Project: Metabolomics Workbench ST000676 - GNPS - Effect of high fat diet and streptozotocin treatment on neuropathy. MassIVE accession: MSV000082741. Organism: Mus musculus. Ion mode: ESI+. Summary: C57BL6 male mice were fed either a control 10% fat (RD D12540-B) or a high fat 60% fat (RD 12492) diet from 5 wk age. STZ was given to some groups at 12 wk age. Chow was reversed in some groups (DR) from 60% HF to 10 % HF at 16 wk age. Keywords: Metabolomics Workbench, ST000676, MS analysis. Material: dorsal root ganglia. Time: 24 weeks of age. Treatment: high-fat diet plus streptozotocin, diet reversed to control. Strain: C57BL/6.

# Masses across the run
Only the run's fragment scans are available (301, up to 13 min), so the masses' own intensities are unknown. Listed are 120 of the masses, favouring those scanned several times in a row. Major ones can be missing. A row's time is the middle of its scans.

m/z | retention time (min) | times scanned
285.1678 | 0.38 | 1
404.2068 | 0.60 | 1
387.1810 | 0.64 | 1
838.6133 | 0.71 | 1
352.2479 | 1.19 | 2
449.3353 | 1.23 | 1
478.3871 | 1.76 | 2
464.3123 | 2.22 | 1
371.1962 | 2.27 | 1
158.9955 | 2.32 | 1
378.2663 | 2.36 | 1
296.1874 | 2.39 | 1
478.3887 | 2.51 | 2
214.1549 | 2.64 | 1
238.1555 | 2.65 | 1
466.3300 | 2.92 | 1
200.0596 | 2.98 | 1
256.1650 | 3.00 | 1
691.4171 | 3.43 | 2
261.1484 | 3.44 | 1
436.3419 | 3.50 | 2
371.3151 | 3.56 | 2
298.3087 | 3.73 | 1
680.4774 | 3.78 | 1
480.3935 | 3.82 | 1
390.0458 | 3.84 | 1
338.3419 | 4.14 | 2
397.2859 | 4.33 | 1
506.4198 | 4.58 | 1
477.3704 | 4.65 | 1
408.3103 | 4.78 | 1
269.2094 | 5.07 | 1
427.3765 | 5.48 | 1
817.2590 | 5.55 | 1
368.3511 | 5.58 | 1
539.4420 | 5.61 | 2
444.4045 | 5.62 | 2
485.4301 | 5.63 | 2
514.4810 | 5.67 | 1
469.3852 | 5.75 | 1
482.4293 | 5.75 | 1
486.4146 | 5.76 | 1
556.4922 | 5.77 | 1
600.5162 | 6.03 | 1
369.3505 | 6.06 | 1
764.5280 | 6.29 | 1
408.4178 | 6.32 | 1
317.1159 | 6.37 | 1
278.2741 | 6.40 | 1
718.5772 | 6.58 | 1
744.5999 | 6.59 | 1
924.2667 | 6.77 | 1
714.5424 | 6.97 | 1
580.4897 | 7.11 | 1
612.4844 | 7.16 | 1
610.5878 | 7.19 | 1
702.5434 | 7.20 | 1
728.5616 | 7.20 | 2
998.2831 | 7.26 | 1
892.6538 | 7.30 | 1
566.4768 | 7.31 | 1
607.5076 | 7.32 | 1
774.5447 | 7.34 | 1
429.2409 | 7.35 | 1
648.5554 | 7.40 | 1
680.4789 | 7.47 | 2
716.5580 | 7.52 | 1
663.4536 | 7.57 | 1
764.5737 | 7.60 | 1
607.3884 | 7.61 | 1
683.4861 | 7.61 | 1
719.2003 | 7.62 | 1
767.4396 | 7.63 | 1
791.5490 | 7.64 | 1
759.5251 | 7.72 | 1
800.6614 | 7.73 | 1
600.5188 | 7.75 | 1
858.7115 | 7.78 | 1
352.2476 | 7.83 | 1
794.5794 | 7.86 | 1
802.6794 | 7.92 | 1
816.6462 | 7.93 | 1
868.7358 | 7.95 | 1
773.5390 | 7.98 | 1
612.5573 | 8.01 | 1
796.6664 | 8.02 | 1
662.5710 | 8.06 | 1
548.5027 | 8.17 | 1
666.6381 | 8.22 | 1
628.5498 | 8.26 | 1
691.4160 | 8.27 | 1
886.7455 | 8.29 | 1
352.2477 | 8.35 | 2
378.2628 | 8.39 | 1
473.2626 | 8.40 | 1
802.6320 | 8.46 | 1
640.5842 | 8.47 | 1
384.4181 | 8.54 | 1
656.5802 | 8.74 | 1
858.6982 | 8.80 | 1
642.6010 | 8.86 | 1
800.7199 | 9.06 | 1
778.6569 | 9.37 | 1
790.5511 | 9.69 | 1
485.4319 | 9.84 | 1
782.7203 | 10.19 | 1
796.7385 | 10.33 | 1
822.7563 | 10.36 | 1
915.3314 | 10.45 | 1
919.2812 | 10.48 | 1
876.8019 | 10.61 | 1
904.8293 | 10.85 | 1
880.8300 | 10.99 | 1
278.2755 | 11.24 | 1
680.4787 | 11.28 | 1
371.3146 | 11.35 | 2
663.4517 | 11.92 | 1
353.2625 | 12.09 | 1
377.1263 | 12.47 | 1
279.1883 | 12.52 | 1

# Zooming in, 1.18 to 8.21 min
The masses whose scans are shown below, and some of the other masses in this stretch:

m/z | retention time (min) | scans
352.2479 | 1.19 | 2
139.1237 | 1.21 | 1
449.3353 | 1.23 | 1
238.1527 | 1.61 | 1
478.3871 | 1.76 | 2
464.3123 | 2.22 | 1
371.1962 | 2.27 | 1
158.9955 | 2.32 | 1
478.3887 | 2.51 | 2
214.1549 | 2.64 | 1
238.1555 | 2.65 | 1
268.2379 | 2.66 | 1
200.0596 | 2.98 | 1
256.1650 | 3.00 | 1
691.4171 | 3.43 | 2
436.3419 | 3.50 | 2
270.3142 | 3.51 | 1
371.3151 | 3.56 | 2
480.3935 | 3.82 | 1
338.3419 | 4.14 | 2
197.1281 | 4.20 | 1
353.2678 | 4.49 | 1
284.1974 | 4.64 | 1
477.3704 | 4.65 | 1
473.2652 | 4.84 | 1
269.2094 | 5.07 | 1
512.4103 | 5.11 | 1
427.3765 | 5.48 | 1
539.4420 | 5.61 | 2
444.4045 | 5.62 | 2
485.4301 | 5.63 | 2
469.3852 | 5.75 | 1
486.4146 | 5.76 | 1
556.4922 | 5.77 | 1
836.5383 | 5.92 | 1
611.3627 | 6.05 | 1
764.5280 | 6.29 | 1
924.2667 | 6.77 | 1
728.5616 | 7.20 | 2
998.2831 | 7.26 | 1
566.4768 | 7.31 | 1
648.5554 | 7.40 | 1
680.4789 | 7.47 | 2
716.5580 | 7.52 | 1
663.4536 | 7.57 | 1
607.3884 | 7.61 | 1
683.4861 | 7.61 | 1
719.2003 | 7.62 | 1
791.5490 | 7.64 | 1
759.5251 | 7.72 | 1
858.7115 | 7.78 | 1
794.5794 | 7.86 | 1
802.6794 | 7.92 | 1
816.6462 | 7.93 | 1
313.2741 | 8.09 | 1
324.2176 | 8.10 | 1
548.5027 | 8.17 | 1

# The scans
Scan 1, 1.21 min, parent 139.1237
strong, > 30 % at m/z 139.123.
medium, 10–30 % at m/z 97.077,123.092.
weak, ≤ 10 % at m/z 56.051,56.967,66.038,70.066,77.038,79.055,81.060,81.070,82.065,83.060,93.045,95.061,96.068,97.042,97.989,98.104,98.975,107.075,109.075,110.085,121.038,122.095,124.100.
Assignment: Tentative composition C8H15N2+.
Peak assignments: 70.066 C4H8N+ (loss of C4H7N); 81.070 C6H9+ (loss of C2H6N2); 82.065 C5H8N+ (loss of C3H7N); 83.060 C4H7N2+ (loss of C4H8); 95.061 C5H7N2+ (loss of C3H8); 97.077 C5H9N2+ (loss of C3H6); 109.075 C6H9N2+ (loss of C2H6); 123.092 C7H11N2+ (loss of CH4); 139.123 precursor

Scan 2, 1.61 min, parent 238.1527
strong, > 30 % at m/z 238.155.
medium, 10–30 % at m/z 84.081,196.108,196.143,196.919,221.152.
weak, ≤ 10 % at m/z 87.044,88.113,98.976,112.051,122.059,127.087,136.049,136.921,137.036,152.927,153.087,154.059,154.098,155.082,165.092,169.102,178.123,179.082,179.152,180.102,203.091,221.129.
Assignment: Small ions: 127.087 C6H11N2O+, 87.044 C4H7O2+, 84.081 C5H10N+. Possible markers: 84.081 (lysine or pipecolate immonium). Formula: undetermined. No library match.

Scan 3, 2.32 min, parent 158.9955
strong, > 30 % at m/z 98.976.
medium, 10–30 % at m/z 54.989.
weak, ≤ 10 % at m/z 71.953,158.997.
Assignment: Likely inorganic or metal-containing ion.

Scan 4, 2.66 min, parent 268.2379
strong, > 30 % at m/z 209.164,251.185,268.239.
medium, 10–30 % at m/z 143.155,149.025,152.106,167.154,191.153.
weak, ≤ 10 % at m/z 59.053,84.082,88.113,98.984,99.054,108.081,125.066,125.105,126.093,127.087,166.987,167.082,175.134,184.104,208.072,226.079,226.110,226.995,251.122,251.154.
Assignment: Losses from the precursor: C3H9N to 209.164. Small ions: 167.154 C10H19N2+, 143.155 C8H19N2+, 127.087 C6H11N2O+, 108.081 C7H10N+, 88.113 C5H14N+. Formula: undetermined. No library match.

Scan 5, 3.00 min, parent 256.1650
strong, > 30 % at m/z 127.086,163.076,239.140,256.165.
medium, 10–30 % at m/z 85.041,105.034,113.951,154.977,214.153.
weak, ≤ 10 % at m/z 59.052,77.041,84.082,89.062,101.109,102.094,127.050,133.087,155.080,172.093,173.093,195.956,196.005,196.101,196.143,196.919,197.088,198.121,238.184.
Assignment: Tentative composition C12H22N3O3+.
Peak assignments: 105.034 C7H5O+; 127.086 C6H11N2O+; 155.080 C7H11N2O2+; 163.076 C10H11O2+; 196.143 C10H18N3O+ (loss of C2H4O2); 239.140 C12H19N2O3+ (loss of NH3); 256.165 precursor

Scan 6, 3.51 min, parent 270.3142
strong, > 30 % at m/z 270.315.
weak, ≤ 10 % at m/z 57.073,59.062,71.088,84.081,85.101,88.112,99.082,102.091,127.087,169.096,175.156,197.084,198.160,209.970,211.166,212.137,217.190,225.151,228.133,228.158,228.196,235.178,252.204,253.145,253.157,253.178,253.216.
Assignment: Small ions: 88.112 C5H14N+, 85.101 C6H13+. Formula: undetermined. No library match.

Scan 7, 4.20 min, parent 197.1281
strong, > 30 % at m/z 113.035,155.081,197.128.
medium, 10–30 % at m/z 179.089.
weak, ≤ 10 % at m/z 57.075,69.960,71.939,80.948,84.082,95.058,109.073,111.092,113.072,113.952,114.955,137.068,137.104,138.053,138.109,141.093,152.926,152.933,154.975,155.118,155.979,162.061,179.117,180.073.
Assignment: Tentative composition C10H17N2O2+.

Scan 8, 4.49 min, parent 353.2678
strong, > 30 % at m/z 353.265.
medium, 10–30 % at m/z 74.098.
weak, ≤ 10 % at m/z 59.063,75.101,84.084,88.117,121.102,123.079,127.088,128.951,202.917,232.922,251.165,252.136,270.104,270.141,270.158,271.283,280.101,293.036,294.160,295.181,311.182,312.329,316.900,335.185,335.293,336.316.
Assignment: Small ions: 121.102 C9H13+. Formula: undetermined. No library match.

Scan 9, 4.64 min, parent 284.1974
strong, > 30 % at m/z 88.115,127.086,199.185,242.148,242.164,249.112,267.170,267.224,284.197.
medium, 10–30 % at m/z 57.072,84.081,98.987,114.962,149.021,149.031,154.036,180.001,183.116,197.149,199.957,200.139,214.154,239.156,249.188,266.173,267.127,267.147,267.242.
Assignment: Losses from the precursor: NH3 to 267.170. Small ions: 84.081 C5H10N+. Possible markers: 84.081 (lysine or pipecolate immonium). Formula: undetermined. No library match.

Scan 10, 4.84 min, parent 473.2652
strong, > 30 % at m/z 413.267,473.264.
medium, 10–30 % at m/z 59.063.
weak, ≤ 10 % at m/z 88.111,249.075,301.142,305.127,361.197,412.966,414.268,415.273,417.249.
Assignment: Small ions: 88.111 C5H14N+. Tentative formulas, best first: C26H37N2O6+ 0.15. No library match.

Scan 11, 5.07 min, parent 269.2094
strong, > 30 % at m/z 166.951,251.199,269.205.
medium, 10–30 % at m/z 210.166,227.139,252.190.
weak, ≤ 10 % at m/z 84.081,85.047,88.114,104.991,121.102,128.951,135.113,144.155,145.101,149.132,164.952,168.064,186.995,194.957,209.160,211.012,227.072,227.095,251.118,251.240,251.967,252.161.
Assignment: Losses from the precursor: H2O to 251.199. Small ions: 149.132 C11H17+. Formula: undetermined. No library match.

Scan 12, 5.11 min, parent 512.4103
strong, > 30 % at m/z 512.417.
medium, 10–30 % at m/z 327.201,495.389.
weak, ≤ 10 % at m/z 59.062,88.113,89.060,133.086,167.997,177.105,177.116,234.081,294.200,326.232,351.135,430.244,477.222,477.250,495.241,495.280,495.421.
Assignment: Small ions: 133.086 C6H13O3+, 89.060 C4H9O2+. Possible markers: 133.086 (polyethylene glycol unit). Formula: undetermined. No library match.

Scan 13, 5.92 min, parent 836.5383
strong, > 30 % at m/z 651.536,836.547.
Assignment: Tentative composition C46H79NO10P+. This scan alone may not settle the call.

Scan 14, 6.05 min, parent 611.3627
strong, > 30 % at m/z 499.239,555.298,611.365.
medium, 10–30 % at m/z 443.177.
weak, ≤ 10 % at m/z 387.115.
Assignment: Tentative composition C40H52O3P+. Class: Benzene and substituted derivatives.
Ranked candidates for C40H51O3P [M+H]+: CC(C)(C)c1ccc(OP(Oc2ccc(-c3ccccc3)cc2)Oc2ccc(C(C)(C)C)cc2C(C)(C)C)c(C(C)(C)C)c1 (in silico): 0.10; something else: 0.90
Peak assignments: 387.115 C24H20O3P+; 443.177 C28H28O3P+; 499.239 C32H36O3P+; 611.365 precursor

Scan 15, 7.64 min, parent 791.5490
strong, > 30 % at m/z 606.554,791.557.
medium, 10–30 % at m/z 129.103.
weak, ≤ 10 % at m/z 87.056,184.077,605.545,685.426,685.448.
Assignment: Small ions: 129.103 C6H13N2O+, 87.056 C3H7N2O+. Formula: undetermined. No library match.

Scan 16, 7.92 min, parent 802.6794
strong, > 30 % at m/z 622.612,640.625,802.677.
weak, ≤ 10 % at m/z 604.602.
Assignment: Probably HexCer 40:0;O3, C46H91NO9, as [M+H]+.
Peak assignments: 622.612 C40H80NO3+; 640.625 C40H82NO4+; 802.677 precursor

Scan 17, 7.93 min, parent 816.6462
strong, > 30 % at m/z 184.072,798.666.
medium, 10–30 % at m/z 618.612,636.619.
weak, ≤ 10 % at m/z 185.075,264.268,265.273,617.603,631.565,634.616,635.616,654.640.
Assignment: phosphatidylcholine; PC 38:1; C46H90NO8P; [M+H]+.
Peak assignments: 184.072 C5H15NO4P+

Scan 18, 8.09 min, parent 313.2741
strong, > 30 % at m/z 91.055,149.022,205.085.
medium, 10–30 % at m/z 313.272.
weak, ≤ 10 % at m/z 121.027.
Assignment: The ion is C19H37O3+. This scan alone may not settle the call.

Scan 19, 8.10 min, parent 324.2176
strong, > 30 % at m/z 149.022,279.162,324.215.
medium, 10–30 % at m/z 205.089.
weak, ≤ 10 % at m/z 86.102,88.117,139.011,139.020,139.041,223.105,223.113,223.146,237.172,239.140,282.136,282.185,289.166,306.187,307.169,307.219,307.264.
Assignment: The ion is C18H30NO4+. This scan alone may not settle the call.

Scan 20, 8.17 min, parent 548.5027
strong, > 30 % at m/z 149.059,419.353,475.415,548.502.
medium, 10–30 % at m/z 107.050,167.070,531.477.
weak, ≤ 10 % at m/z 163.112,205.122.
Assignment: Likely Irganox 1076, CCCCCCCCCCCCCCCCCCOC(=O)CCc1cc(C(C)(C)C)c(O)c(C(C)(C)C)c1 or a close isomer (C35H62O3, [M+NH4]+).
Peak assignments: 149.059 C9H9O2+; 163.112 C11H15O+; 167.070 C9H11O3+; 419.353 C27H47O3+; 475.415 C31H55O3+ (loss of C4H11N); 531.477 C35H63O3+ (loss of NH3); 548.502 precursor

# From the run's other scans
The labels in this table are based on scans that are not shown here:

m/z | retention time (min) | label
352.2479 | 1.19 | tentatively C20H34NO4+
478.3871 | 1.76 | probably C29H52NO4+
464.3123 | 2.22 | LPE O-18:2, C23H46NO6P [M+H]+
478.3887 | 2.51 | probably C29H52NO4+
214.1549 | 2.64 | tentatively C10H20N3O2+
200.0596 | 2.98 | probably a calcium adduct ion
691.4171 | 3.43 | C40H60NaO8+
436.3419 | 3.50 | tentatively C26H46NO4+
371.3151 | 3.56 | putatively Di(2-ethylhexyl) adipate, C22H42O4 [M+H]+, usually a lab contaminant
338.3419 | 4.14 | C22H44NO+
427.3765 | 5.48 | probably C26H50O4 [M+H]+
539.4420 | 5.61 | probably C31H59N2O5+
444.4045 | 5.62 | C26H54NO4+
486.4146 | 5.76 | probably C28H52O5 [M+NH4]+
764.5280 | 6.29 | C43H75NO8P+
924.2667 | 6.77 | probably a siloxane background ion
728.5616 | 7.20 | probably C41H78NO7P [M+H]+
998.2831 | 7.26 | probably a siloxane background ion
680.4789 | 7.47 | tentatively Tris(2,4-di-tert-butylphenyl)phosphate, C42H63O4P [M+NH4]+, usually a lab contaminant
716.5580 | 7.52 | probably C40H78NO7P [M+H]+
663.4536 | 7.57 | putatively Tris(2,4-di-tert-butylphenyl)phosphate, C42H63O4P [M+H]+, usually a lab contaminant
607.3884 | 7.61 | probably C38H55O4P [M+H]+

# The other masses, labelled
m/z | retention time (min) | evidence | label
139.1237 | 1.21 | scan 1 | tentatively C8H15N2+
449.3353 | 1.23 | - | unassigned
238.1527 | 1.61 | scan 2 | unassigned
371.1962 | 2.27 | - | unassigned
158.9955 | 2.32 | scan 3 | probably an inorganic or metal-containing ion
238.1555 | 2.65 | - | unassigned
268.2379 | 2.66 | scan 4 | unassigned
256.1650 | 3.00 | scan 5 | tentatively C12H22N3O3+
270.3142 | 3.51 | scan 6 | unassigned
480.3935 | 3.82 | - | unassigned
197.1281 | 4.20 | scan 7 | tentatively C10H17N2O2+
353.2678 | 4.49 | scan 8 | unassigned
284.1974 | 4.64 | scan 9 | unassigned
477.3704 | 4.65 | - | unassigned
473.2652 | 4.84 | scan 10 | unassigned
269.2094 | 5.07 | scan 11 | unassigned
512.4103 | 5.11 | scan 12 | unassigned
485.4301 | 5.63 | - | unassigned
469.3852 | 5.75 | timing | probably [M+H]+ of the molecule that gives 486.4146 (C28H52O5)
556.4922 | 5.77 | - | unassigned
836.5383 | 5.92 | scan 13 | tentatively C46H79NO10P+
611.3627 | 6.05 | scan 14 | tentatively C40H52O3P+
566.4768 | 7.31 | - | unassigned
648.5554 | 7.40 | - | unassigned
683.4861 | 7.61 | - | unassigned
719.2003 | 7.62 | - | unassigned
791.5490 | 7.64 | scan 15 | unassigned
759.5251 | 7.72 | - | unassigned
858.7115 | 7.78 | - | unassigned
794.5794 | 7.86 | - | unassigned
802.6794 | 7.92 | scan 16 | likely HexCer 40:0;O3, C46H91NO9 [M+H]+
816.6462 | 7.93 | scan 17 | PC 38:1, C46H90NO8P [M+H]+
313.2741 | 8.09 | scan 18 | probably C19H37O3+
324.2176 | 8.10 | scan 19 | probably C18H30NO4+
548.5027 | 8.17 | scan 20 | likely Irganox 1076 or an isomer, C35H62O3 [M+NH4]+, usually a lab contaminant

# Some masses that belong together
- At 5.76 min, 2 masses probably come from one molecule, C28H52O5: 486.4146 [M+NH4]+ and 469.3852 [M+H]+.